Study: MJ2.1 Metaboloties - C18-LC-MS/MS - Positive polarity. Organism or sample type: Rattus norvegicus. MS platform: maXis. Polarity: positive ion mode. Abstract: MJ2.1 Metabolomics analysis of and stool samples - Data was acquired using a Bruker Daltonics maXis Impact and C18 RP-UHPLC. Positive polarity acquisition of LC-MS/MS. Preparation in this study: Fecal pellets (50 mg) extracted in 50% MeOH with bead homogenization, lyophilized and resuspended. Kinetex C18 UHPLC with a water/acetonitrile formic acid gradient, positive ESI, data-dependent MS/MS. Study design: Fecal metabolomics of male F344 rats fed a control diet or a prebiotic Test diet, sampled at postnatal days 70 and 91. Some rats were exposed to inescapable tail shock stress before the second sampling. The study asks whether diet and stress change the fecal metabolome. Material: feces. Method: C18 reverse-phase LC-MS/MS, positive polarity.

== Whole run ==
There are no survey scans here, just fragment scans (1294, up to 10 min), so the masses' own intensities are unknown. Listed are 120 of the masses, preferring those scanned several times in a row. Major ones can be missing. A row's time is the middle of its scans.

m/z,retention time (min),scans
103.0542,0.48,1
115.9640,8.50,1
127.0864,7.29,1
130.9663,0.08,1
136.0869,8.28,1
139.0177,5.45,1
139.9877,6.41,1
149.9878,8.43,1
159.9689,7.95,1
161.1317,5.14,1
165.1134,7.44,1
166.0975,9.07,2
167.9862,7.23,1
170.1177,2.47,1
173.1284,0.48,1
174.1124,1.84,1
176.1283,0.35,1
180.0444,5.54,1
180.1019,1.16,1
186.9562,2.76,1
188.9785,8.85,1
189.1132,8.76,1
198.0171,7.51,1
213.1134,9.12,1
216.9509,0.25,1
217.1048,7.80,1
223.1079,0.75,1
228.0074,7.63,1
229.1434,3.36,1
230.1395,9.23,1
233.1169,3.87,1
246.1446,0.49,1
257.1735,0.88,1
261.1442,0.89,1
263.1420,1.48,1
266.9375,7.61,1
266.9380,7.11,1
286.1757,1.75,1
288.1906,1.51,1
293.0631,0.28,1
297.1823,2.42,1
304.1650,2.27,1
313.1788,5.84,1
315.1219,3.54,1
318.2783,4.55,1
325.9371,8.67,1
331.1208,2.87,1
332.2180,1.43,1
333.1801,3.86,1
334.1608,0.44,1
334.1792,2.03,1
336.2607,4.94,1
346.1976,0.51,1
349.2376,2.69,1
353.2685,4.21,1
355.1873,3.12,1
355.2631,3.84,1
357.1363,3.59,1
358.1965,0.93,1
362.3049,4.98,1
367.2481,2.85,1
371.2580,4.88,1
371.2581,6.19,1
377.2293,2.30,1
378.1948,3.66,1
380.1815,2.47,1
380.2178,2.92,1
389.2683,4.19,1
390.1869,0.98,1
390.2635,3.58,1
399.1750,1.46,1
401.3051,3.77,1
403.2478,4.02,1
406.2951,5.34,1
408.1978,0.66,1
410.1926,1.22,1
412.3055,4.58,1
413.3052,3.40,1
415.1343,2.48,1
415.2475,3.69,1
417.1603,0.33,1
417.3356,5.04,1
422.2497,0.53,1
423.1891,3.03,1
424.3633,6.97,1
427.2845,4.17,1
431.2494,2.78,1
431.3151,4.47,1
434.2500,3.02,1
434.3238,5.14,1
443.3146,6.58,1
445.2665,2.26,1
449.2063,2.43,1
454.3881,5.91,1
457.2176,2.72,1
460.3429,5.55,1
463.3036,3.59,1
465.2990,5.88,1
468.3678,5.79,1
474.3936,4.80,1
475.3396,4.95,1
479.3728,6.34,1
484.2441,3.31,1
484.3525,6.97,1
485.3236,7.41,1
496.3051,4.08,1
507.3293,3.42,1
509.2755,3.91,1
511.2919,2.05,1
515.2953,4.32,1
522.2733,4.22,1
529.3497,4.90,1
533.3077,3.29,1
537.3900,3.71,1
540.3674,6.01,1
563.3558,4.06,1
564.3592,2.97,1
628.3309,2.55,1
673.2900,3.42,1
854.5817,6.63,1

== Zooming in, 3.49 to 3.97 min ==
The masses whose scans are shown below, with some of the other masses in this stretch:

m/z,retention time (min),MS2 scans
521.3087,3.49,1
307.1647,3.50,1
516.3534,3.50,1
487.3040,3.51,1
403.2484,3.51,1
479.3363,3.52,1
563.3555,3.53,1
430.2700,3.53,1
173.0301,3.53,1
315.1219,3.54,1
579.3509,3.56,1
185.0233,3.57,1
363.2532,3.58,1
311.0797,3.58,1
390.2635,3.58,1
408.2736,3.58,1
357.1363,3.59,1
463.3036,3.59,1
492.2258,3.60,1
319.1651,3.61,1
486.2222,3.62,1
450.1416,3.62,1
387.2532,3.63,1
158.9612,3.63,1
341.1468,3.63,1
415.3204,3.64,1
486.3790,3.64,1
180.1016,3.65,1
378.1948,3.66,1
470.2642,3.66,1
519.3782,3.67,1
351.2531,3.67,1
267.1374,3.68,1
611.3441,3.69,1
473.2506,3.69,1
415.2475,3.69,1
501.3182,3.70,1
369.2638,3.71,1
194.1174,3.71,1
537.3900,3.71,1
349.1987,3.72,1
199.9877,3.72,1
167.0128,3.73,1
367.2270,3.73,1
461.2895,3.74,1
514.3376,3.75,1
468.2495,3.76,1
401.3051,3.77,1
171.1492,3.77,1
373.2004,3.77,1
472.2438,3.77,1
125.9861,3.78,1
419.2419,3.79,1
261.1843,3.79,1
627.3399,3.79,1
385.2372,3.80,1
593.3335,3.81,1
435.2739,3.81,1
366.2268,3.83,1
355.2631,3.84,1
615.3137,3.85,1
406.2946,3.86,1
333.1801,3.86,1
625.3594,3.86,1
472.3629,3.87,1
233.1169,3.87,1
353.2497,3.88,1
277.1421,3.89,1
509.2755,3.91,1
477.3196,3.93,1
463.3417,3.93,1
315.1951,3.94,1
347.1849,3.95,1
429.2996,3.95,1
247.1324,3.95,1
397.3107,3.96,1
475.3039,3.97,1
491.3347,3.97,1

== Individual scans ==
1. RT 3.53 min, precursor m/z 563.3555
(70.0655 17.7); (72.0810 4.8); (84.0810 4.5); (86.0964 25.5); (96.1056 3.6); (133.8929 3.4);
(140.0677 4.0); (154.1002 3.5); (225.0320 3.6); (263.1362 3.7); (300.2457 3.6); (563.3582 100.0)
Small ions: 86.0964 C5H12N+, 84.0810 C5H10N+, 72.0810 C4H10N+, 70.0655 C4H8N+. Possible markers: 86.0964 (leucine or isoleucine immonium), 84.0810 (lysine or pipecolate immonium), 70.0655 (proline immonium). Formula: undetermined. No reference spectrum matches.

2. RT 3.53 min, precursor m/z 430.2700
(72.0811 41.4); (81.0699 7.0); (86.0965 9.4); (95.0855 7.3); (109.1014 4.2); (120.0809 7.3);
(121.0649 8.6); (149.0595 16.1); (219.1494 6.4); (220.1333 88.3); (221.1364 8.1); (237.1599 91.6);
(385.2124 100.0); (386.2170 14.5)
Mass differences fit C2H7N to 385.2124. Tentative formulas, best first: C24H36N3O4+, score 0.60. If right, neutral C24H35N3O4, [M+H]+. Under C24H36N3O4+: peaks explained: 385.2124 C22H29N2O4+, 237.1599 C13H21N2O2+, 220.1333 C13H18NO2+, 219.1494 C13H19N2O+, 149.0595 C9H9O2+, 121.0649 C8H9O+, 120.0809 C8H10N+, 109.1014 C8H13+, 95.0855 C7H11+, 86.0965 C5H12N+, 81.0699 C6H9+, 72.0811 C4H10N+. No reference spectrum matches.

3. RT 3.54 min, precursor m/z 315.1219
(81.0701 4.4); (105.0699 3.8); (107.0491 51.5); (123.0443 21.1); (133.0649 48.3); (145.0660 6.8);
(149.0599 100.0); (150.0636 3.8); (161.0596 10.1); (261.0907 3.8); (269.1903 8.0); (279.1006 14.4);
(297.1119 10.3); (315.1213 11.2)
C18H19O5+; most likely C18H18O5 as [M+H]+. No structure assigned. (p = 0.98).
Peak assignments: 81.0701 C6H9+; 107.0491 C7H7O+; 123.0443 C7H7O2+; 133.0649 C9H9O+; 149.0599 C9H9O2+; 161.0596 C10H9O2+; 279.1006 C18H15O3+ (loss of 2 H2O); 297.1119 C18H17O4+ (loss of H2O); 315.1213 C18H19O5+ precursor
Candidates for C18H18O5 [M+H]+, with the chance of each: 4-Hydroxyenterolactone, O=C1OCC(Cc2cccc(O)c2)C1Cc1ccc(O)c(O)c1: 0.23; 4'-Hydroxyenterolactone, O=C1OCC(Cc2ccc(O)c(O)c2)C1Cc1cccc(O)c1: 0.20; 5-Hydroxyenterolactone, O=C1OCC(Cc2cccc(O)c2)C1Cc1cc(O)cc(O)c1: 0.06; 2'-Hydroxyenterolactone, O=C1OCC(Cc2cccc(O)c2O)C1Cc1cccc(O)c1: 0.05; something else: 0.46

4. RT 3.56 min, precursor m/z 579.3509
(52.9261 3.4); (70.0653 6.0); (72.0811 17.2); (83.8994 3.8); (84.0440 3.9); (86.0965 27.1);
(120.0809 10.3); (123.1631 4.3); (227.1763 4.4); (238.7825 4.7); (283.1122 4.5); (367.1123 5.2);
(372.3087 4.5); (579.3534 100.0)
Small ions: 120.0809 C8H10N+, 86.0965 C5H12N+, 84.0440 C4H6NO+, 72.0811 C4H10N+, 70.0653 C4H8N+. Possible markers: 120.0809 (phenylalanine immonium), 86.0965 (leucine or isoleucine immonium), 70.0653 (proline immonium). Formula: undetermined. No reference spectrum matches.

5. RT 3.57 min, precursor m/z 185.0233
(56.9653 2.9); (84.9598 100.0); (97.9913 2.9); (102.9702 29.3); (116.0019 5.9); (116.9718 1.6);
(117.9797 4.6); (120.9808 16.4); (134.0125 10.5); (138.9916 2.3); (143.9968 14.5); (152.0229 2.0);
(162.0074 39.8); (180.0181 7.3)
Probably not a sample metabolite as such: calcium adduct ion, CaC5H9N2O3+. (p = 0.93)

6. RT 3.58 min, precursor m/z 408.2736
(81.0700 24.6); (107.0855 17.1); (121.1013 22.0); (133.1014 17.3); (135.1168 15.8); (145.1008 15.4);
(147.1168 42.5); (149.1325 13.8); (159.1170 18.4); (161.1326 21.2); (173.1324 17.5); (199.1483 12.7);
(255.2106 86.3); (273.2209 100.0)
C23H38NO5+; most likely C23H34O5 as [M+NH4]+. No structure assigned. (p = 0.77).
Peak assignments: 81.0700 C6H9+; 107.0855 C8H11+; 121.1013 C9H13+; 133.1014 C10H13+; 135.1168 C10H15+; 145.1008 C11H13+; 147.1168 C11H15+; 149.1325 C11H17+; 159.1170 C12H15+; 161.1326 C12H17+; 173.1324 C13H17+; 199.1483 C15H19+; 255.2106 C19H27+; 273.2209 C19H29O+

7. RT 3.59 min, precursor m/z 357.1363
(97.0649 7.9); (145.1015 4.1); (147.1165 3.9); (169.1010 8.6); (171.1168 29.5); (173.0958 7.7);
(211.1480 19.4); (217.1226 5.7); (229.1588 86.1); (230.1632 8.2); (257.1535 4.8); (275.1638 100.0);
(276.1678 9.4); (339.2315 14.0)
Tentative formulas, best first: C17H25O6S+, score 0.85. If right, neutral C17H24O6S, [M+H]+. Under C17H25O6S+: assigned ions: 275.1638 C17H23O3+, 257.1535 C17H21O2+, 229.1588 C16H21O+, 217.1226 C14H17O2+, 211.1480 C16H19+, 173.0958 C12H13O+, 171.1168 C13H15+, 169.1010 C13H13+, 145.1015 C11H13+, 97.0649 C6H9O+. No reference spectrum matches.

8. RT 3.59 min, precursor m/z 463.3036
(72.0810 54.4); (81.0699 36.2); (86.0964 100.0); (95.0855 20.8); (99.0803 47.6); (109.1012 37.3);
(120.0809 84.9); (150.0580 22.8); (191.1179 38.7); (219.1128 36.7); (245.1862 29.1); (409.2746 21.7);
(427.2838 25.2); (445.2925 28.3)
Mass differences fit H2O to 445.2925, 2 H2O to 427.2838. Small ions: 120.0809 C8H10N+, 109.1012 C8H13+, 99.0803 C6H11O+, 95.0855 C7H11+, 86.0964 C5H12N+, 81.0699 C6H9+, 72.0810 C4H10N+. Possible markers: 120.0809 (phenylalanine immonium), 86.0964 (leucine or isoleucine immonium). Formula: undetermined. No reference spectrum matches.

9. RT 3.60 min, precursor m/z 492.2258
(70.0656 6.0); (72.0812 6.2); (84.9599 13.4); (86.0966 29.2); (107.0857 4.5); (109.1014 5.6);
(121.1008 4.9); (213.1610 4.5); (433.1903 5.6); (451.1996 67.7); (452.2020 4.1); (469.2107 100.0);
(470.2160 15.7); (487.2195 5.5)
Small ions: 109.1014 C8H13+, 86.0966 C5H12N+, 72.0812 C4H10N+, 70.0656 C4H8N+. Possible markers: 86.0966 (leucine or isoleucine immonium). Formula: undetermined. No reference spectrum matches.

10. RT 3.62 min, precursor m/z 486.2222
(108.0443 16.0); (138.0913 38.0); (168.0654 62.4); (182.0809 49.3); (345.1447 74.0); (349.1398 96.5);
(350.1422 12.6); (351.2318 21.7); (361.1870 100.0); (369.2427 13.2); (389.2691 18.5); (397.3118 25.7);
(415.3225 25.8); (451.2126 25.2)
Small ions: 168.0654 C8H10NO3+, 138.0913 C8H12NO+, 108.0443 C6H6NO+. Formula: undetermined. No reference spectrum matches.

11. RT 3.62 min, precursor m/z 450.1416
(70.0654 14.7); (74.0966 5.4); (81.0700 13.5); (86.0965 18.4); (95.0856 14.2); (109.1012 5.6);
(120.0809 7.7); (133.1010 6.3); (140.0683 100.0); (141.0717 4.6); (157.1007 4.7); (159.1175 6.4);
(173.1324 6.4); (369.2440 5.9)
Small ions: 173.1324 C13H17+, 159.1175 C12H15+, 133.1010 C10H13+, 120.0809 C8H10N+, 109.1012 C8H13+, 95.0856 C7H11+, 86.0965 C5H12N+, 81.0700 C6H9+, 74.0966 C4H12N+, 70.0654 C4H8N+. Possible markers: 86.0965 (leucine or isoleucine immonium). Formula: undetermined. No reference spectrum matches.

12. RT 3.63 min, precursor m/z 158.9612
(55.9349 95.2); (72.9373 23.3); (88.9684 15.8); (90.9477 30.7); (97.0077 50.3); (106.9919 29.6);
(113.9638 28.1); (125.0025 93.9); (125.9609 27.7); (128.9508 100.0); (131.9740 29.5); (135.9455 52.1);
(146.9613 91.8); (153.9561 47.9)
Reads as inorganic or metal-containing ion. (p = 0.80)

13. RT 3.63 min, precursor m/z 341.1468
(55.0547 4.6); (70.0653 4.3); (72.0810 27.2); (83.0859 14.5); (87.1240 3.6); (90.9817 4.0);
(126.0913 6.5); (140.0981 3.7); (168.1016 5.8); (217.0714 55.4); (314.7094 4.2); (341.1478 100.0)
Tentative composition C17H22N2NaO4+. (p = 0.71).
Peak assignments: 55.0547 C4H7+; 70.0653 C4H8N+; 72.0810 C4H10N+; 83.0859 C6H11+; 126.0913 C7H12NO+; 168.1016 C9H14NO2+; 217.0714 C10H12NNaO3+•; 341.1478 C17H22N2NaO4+ precursor
Candidates for C17H22N2O4 [M+Na]+, with the chance of each: CCN(CCO)C(=O)C=C(C)C(=O)Nc1ccc(C(C)=O)cc1: 0.07; CCOC(=O)c1ccc(NC(=O)CN=CC=C(C)C)c(OC)c1: 0.04; something else: 0.89

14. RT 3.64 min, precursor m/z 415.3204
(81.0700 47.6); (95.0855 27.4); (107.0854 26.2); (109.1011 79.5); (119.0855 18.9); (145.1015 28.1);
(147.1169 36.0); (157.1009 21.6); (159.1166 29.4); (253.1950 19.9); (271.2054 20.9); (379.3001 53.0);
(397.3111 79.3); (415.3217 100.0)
Mass differences fit H2O to 397.3111, 2 H2O to 379.3001. Small ions: 159.1166 C12H15+, 157.1009 C12H13+, 147.1169 C11H15+, 145.1015 C11H13+, 119.0855 C9H11+, 109.1011 C8H13+, 107.0854 C8H11+, 95.0855 C7H11+, 81.0700 C6H9+. Formula: undetermined. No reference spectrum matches.

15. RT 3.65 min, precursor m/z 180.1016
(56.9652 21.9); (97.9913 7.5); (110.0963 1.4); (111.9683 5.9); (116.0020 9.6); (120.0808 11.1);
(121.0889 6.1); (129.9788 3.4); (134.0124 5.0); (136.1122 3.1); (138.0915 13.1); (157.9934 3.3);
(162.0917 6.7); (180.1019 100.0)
Ion formula C10H14NO2+; adduct and structure open. Possibly formed in the source.

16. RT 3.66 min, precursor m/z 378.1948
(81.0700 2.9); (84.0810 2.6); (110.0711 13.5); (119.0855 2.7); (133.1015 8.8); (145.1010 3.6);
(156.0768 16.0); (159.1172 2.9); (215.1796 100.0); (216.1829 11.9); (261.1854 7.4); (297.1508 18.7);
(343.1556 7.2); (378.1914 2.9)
Small ions: 156.0768 C6H10N3O2+, 133.1015 C10H13+, 110.0711 C5H8N3+. Formula: undetermined. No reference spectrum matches.

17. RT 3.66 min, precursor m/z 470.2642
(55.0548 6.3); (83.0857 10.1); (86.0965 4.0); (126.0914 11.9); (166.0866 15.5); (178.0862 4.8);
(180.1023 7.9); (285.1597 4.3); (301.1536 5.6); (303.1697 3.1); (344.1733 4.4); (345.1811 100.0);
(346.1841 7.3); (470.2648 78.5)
Tentative composition C26H36N3O5+. Possibly formed in the source. (p = 0.82).
Peak assignments: 55.0548 C4H7+; 83.0857 C6H11+; 86.0965 C5H12N+; 126.0914 C7H12NO+; 166.0866 C9H12NO2+; 178.0862 C10H12NO2+; 180.1023 C10H14NO2+; 285.1597 C17H21N2O2+; 301.1536 C17H21N2O3+; 345.1811 C19H25N2O4+; 470.2648 C26H36N3O5+ precursor

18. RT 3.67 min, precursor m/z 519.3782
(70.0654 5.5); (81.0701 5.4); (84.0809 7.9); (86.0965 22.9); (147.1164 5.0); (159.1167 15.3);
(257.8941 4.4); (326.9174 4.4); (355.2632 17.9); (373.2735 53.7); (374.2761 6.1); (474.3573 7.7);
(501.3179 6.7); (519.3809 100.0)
Tentative composition C30H51N2O5+. (p = 0.69).
Peak assignments: 70.0654 C4H8N+; 81.0701 C6H9+; 84.0809 C5H10N+; 86.0965 C5H12N+; 147.1164 C11H15+; 159.1167 C12H15+; 355.2632 C24H35O2+; 373.2735 C24H37O3+; 474.3573 C29H48NO4+ (loss of CH3NO); 519.3809 C30H51N2O5+ precursor

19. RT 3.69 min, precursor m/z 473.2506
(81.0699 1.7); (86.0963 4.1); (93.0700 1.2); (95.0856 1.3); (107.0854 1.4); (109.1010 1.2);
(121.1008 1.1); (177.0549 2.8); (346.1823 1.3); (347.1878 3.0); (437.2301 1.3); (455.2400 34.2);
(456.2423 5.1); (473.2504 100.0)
Mass differences fit H2O to 455.2400. Small ions: 86.0963 C5H12N+. Tentative formulas, best first: C23H41N2O4S2+, score 0.33; C22H37N2O9+, score 0.10. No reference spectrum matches.

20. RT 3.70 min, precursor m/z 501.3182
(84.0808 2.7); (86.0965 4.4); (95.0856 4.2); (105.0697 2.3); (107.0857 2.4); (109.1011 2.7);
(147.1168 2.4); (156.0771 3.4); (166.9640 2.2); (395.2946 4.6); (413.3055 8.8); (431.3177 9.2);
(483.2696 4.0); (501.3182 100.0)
Small ions: 147.1168 C11H15+, 109.1011 C8H13+, 107.0857 C8H11+, 105.0697 C8H9+, 95.0856 C7H11+, 86.0965 C5H12N+, 84.0808 C5H10N+. Possible markers: 86.0965 (leucine or isoleucine immonium), 84.0808 (lysine or pipecolate immonium). Formula: undetermined. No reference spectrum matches.

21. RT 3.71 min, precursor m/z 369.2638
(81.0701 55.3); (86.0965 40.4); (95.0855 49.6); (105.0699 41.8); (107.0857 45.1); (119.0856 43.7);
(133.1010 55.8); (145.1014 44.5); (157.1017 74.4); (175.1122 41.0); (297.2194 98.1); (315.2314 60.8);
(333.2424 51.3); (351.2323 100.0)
Mass differences fit 2 H2O to 333.2424, 3 H2O to 315.2314. Small ions: 157.1017 C12H13+, 145.1014 C11H13+, 133.1010 C10H13+, 119.0856 C9H11+, 107.0857 C8H11+, 105.0699 C8H9+, 95.0855 C7H11+, 86.0965 C5H12N+, 81.0701 C6H9+. Possible markers: 86.0965 (leucine or isoleucine immonium). Formula: undetermined. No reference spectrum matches.

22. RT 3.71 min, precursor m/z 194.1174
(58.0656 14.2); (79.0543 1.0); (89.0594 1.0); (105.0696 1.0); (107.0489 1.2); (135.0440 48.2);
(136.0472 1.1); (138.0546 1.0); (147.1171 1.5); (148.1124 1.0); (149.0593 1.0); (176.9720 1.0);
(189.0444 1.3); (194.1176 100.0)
Tentatively (4-carboxyphenyl)methyl-trimethylazanium, C[N+](C)(C)Cc1ccc(C(=O)O)cc1 (C11H16NO2, [M]+). (p = 0.57).
Peak assignments: 58.0656 C3H8N+; 135.0440 C8H7O2+ (loss of C3H9N); 194.1176 C11H16NO2+ precursor
Candidates for C11H16NO2 [M]+, with the chance of each: (4-carboxyphenyl)methyl-trimethylazanium, C[N+](C)(C)Cc1ccc(C(=O)O)cc1: 0.57; (3-carboxyphenyl)methyl-trimethylazanium, C[N+](C)(C)Cc1cccc(C(=O)O)c1: 0.06; something else: 0.37

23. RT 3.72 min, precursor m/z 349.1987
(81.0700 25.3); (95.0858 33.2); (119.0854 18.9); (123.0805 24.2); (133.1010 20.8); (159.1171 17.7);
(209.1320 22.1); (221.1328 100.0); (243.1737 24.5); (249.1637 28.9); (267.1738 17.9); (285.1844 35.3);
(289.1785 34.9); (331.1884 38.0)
Mass differences fit H2O to 331.1884, C2H4O2 to 289.1785. Small ions: 159.1171 C12H15+, 133.1010 C10H13+, 123.0805 C8H11O+, 119.0854 C9H11+, 95.0858 C7H11+, 81.0700 C6H9+. Formula: undetermined. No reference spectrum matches.

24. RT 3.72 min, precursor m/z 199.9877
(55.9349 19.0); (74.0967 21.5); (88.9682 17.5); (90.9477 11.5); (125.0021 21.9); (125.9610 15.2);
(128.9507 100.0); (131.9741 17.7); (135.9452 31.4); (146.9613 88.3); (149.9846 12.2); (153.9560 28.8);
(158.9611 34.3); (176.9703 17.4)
Reads as inorganic or metal-containing ion. (p = 0.80)

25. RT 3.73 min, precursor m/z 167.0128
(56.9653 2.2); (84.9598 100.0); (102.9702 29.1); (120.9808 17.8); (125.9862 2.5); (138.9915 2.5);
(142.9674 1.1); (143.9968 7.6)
Reads as inorganic or metal-containing ion. (p = 0.80)

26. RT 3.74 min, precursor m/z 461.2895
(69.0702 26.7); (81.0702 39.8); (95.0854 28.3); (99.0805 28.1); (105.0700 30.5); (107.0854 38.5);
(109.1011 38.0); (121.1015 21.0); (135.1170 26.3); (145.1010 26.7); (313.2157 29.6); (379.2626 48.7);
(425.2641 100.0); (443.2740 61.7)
Small ions: 145.1010 C11H13+, 135.1170 C10H15+, 121.1015 C9H13+, 109.1011 C8H13+, 107.0854 C8H11+, 105.0700 C8H9+, 99.0805 C6H11O+, 95.0854 C7H11+, 81.0702 C6H9+, 69.0702 C5H9+. Formula: undetermined. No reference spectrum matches.

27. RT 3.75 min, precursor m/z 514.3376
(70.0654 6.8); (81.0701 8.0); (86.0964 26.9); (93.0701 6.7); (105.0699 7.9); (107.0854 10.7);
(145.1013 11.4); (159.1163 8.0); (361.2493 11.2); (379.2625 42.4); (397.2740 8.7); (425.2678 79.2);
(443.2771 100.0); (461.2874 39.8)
Ion formula C27H48NO8+; adduct and structure open. (p = 0.97). Likely class: Steroids and steroid derivatives.
Peak assignments: 81.0701 C6H9+; 93.0701 C7H9+; 105.0699 C8H9+; 107.0854 C8H11+; 145.1013 C11H13+; 159.1163 C12H15+; 379.2625 C26H35O2+; 397.2740 C26H37O3+; 425.2678 C27H37O4+

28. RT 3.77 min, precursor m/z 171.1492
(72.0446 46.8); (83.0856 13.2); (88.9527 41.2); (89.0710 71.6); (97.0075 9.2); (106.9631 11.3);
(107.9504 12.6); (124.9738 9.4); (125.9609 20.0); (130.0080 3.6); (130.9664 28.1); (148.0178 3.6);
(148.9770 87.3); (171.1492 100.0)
Tentative composition C9H19N2O+.

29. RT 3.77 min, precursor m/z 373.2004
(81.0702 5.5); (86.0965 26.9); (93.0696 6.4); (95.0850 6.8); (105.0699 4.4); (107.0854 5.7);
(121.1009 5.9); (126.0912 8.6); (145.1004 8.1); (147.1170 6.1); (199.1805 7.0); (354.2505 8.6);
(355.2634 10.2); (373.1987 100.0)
Small ions: 147.1170 C11H15+, 126.0912 C7H12NO+, 121.1009 C9H13+, 107.0854 C8H11+, 105.0699 C8H9+, 95.0850 C7H11+, 93.0696 C7H9+, 86.0965 C5H12N+, 81.0702 C6H9+. Possible markers: 86.0965 (leucine or isoleucine immonium). Formula: undetermined. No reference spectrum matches.

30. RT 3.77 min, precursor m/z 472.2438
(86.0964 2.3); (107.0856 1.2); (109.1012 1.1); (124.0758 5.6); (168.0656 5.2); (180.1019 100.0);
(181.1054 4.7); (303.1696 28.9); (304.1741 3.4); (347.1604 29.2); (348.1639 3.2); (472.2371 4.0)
Tentative composition C25H34N3O6+. This ion alone may not settle the call. (p = 0.68).
Peak assignments: 124.0758 C7H10NO+; 168.0656 C8H10NO3+; 180.1019 C10H14NO2+; 303.1696 C17H23N2O3+; 347.1604 C18H23N2O5+

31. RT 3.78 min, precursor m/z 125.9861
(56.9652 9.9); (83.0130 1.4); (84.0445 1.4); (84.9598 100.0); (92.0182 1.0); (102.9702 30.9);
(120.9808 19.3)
Probably not a sample metabolite as such: calcium adduct ion, CaC3H4NO2+. (p = 0.65)

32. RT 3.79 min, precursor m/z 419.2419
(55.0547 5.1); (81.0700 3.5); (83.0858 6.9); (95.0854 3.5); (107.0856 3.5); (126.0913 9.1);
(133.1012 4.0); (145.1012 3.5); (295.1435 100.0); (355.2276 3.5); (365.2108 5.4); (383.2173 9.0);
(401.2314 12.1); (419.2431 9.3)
Ion formula C24H35O6+; adduct and structure open. This scan alone may not settle the call. Some main peaks are unassigned, so the spectrum may be mixed.

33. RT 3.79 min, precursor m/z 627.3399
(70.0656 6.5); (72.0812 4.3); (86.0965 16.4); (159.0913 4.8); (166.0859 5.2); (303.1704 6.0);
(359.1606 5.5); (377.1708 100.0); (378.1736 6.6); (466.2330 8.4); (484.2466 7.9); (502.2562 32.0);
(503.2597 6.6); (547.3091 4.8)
C33H47N4O8+; most likely C33H46N4O8 as [M+H]+. No structure assigned. This scan alone may not settle the call. (p = 0.70).
Peak assignments: 70.0656 C4H8N+; 72.0812 C4H10N+; 86.0965 C5H12N+; 159.0913 C10H11N2+; 166.0859 C9H12NO2+; 303.1704 C17H23N2O3+; 359.1606 C19H23N2O5+; 377.1708 C19H25N2O6+; 466.2330 C26H32N3O5+; 484.2466 C31H34NO4+

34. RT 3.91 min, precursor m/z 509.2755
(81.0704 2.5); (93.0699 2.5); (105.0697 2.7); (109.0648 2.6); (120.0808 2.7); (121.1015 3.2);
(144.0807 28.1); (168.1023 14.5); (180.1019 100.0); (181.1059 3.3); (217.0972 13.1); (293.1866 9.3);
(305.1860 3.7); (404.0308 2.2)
Tentative composition C28H37N4O5+. This ion alone may not settle the call. (p = 0.51).
Peak assignments: 144.0807 C10H10N+; 168.1023 C9H14NO2+; 180.1019 C10H14NO2+; 217.0972 C12H13N2O2+; 293.1866 C16H25N2O3+

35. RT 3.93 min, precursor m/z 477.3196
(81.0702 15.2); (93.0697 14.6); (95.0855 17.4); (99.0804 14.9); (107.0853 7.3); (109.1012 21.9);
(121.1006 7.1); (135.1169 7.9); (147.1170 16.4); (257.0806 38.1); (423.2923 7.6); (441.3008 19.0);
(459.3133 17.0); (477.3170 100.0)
Small ions: 147.1170 C11H15+, 135.1169 C10H15+, 121.1006 C9H13+, 109.1012 C8H13+, 107.0853 C8H11+, 99.0804 C6H11O+, 95.0855 C7H11+, 93.0697 C7H9+, 81.0702 C6H9+. Formula: undetermined. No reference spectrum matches.

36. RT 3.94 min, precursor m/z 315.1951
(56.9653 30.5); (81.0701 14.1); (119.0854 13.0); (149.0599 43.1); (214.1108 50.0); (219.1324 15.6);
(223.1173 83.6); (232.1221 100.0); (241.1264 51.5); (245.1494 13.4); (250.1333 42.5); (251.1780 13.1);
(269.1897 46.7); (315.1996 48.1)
Tentative composition C20H27O3+. Some main peaks are unassigned, so the spectrum may be mixed.

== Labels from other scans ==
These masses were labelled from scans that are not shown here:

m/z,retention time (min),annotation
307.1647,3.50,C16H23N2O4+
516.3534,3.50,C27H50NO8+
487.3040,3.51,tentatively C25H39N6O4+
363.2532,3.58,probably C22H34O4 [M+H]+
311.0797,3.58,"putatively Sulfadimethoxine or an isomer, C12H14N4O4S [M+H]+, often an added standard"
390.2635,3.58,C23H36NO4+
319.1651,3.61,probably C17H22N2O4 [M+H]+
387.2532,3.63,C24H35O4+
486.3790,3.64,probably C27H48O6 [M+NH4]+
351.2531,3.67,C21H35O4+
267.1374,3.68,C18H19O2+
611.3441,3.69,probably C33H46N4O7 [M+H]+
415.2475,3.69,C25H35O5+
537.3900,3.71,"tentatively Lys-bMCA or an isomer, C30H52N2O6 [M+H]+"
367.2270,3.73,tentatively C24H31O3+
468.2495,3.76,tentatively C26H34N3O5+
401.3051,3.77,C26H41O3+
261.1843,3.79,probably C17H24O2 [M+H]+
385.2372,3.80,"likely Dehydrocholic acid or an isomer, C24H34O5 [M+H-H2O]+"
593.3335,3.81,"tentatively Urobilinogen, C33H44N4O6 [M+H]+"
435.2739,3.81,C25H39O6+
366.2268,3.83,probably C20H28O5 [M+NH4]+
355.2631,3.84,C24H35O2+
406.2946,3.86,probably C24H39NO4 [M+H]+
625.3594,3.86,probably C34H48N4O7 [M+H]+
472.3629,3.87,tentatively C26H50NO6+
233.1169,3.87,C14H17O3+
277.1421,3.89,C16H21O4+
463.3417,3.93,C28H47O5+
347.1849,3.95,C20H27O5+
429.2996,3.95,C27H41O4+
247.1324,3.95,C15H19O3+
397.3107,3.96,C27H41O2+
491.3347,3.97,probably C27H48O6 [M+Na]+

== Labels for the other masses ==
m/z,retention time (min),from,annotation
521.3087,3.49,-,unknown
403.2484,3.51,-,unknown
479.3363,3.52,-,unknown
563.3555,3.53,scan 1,unknown
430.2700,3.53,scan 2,unknown
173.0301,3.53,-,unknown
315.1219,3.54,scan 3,probably C18H18O5 [M+H]+
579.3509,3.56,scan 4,unknown
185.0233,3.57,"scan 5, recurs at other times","probably a calcium adduct ion (perhaps background, or a peak's tail)"
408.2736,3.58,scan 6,probably C23H34O5 [M+NH4]+
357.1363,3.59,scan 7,unknown
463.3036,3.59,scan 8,unknown
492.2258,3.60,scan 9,unknown
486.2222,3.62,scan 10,unknown
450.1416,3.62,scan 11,unknown
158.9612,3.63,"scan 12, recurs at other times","probably an inorganic or metal-containing ion (perhaps background, or a peak's tail)"
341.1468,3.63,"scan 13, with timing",probably [M+Na]+ of the molecule that gives 319.1651 (C17H22N2O4)
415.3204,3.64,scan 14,unknown
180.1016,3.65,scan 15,probably C10H14NO2+
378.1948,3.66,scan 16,unknown
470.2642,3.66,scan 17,tentatively C26H36N3O5+
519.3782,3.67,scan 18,tentatively C30H51N2O5+
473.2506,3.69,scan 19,unknown
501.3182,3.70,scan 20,unknown
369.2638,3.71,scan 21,unknown
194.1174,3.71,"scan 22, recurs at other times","tentatively (4-carboxyphenyl)methyl-trimethylazanium, C11H16NO2 [M]+, usually a lab contaminant (perhaps background, or a peak's tail)"
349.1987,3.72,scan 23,unknown
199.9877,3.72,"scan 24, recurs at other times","probably an inorganic or metal-containing ion (perhaps background, or a peak's tail)"
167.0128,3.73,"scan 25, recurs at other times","probably an inorganic or metal-containing ion (perhaps background, or a peak's tail)"
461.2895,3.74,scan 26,unknown
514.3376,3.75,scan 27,C27H48NO8+
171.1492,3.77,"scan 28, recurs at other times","tentatively C9H19N2O+ (perhaps background, or a peak's tail)"
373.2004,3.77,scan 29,unknown
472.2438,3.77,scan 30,tentatively C25H34N3O6+
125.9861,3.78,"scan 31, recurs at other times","probably a calcium adduct ion (perhaps background, or a peak's tail)"
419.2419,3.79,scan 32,probably C24H35O6+ (the spectrum may be mixed)
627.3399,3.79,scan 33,probably C33H46N4O8 [M+H]+
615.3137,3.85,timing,probably [M+Na]+ of the molecule that gives 593.3335 (tentatively Urobilinogen)
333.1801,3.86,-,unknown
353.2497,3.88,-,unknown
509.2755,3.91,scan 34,tentatively C28H37N4O5+
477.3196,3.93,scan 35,unknown
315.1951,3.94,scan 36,tentatively C20H27O3+ (the spectrum may be mixed)
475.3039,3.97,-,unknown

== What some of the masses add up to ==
- At 3.61 min, 2 masses probably come from one molecule, C17H22N2O4: 319.1651 [M+H]+ and 341.1468 [M+Na]+.
- At 3.81 min, 2 masses probably come from one molecule, tentatively Urobilinogen (C33H44N4O6): 593.3335 [M+H]+ and 615.3137 [M+Na]+.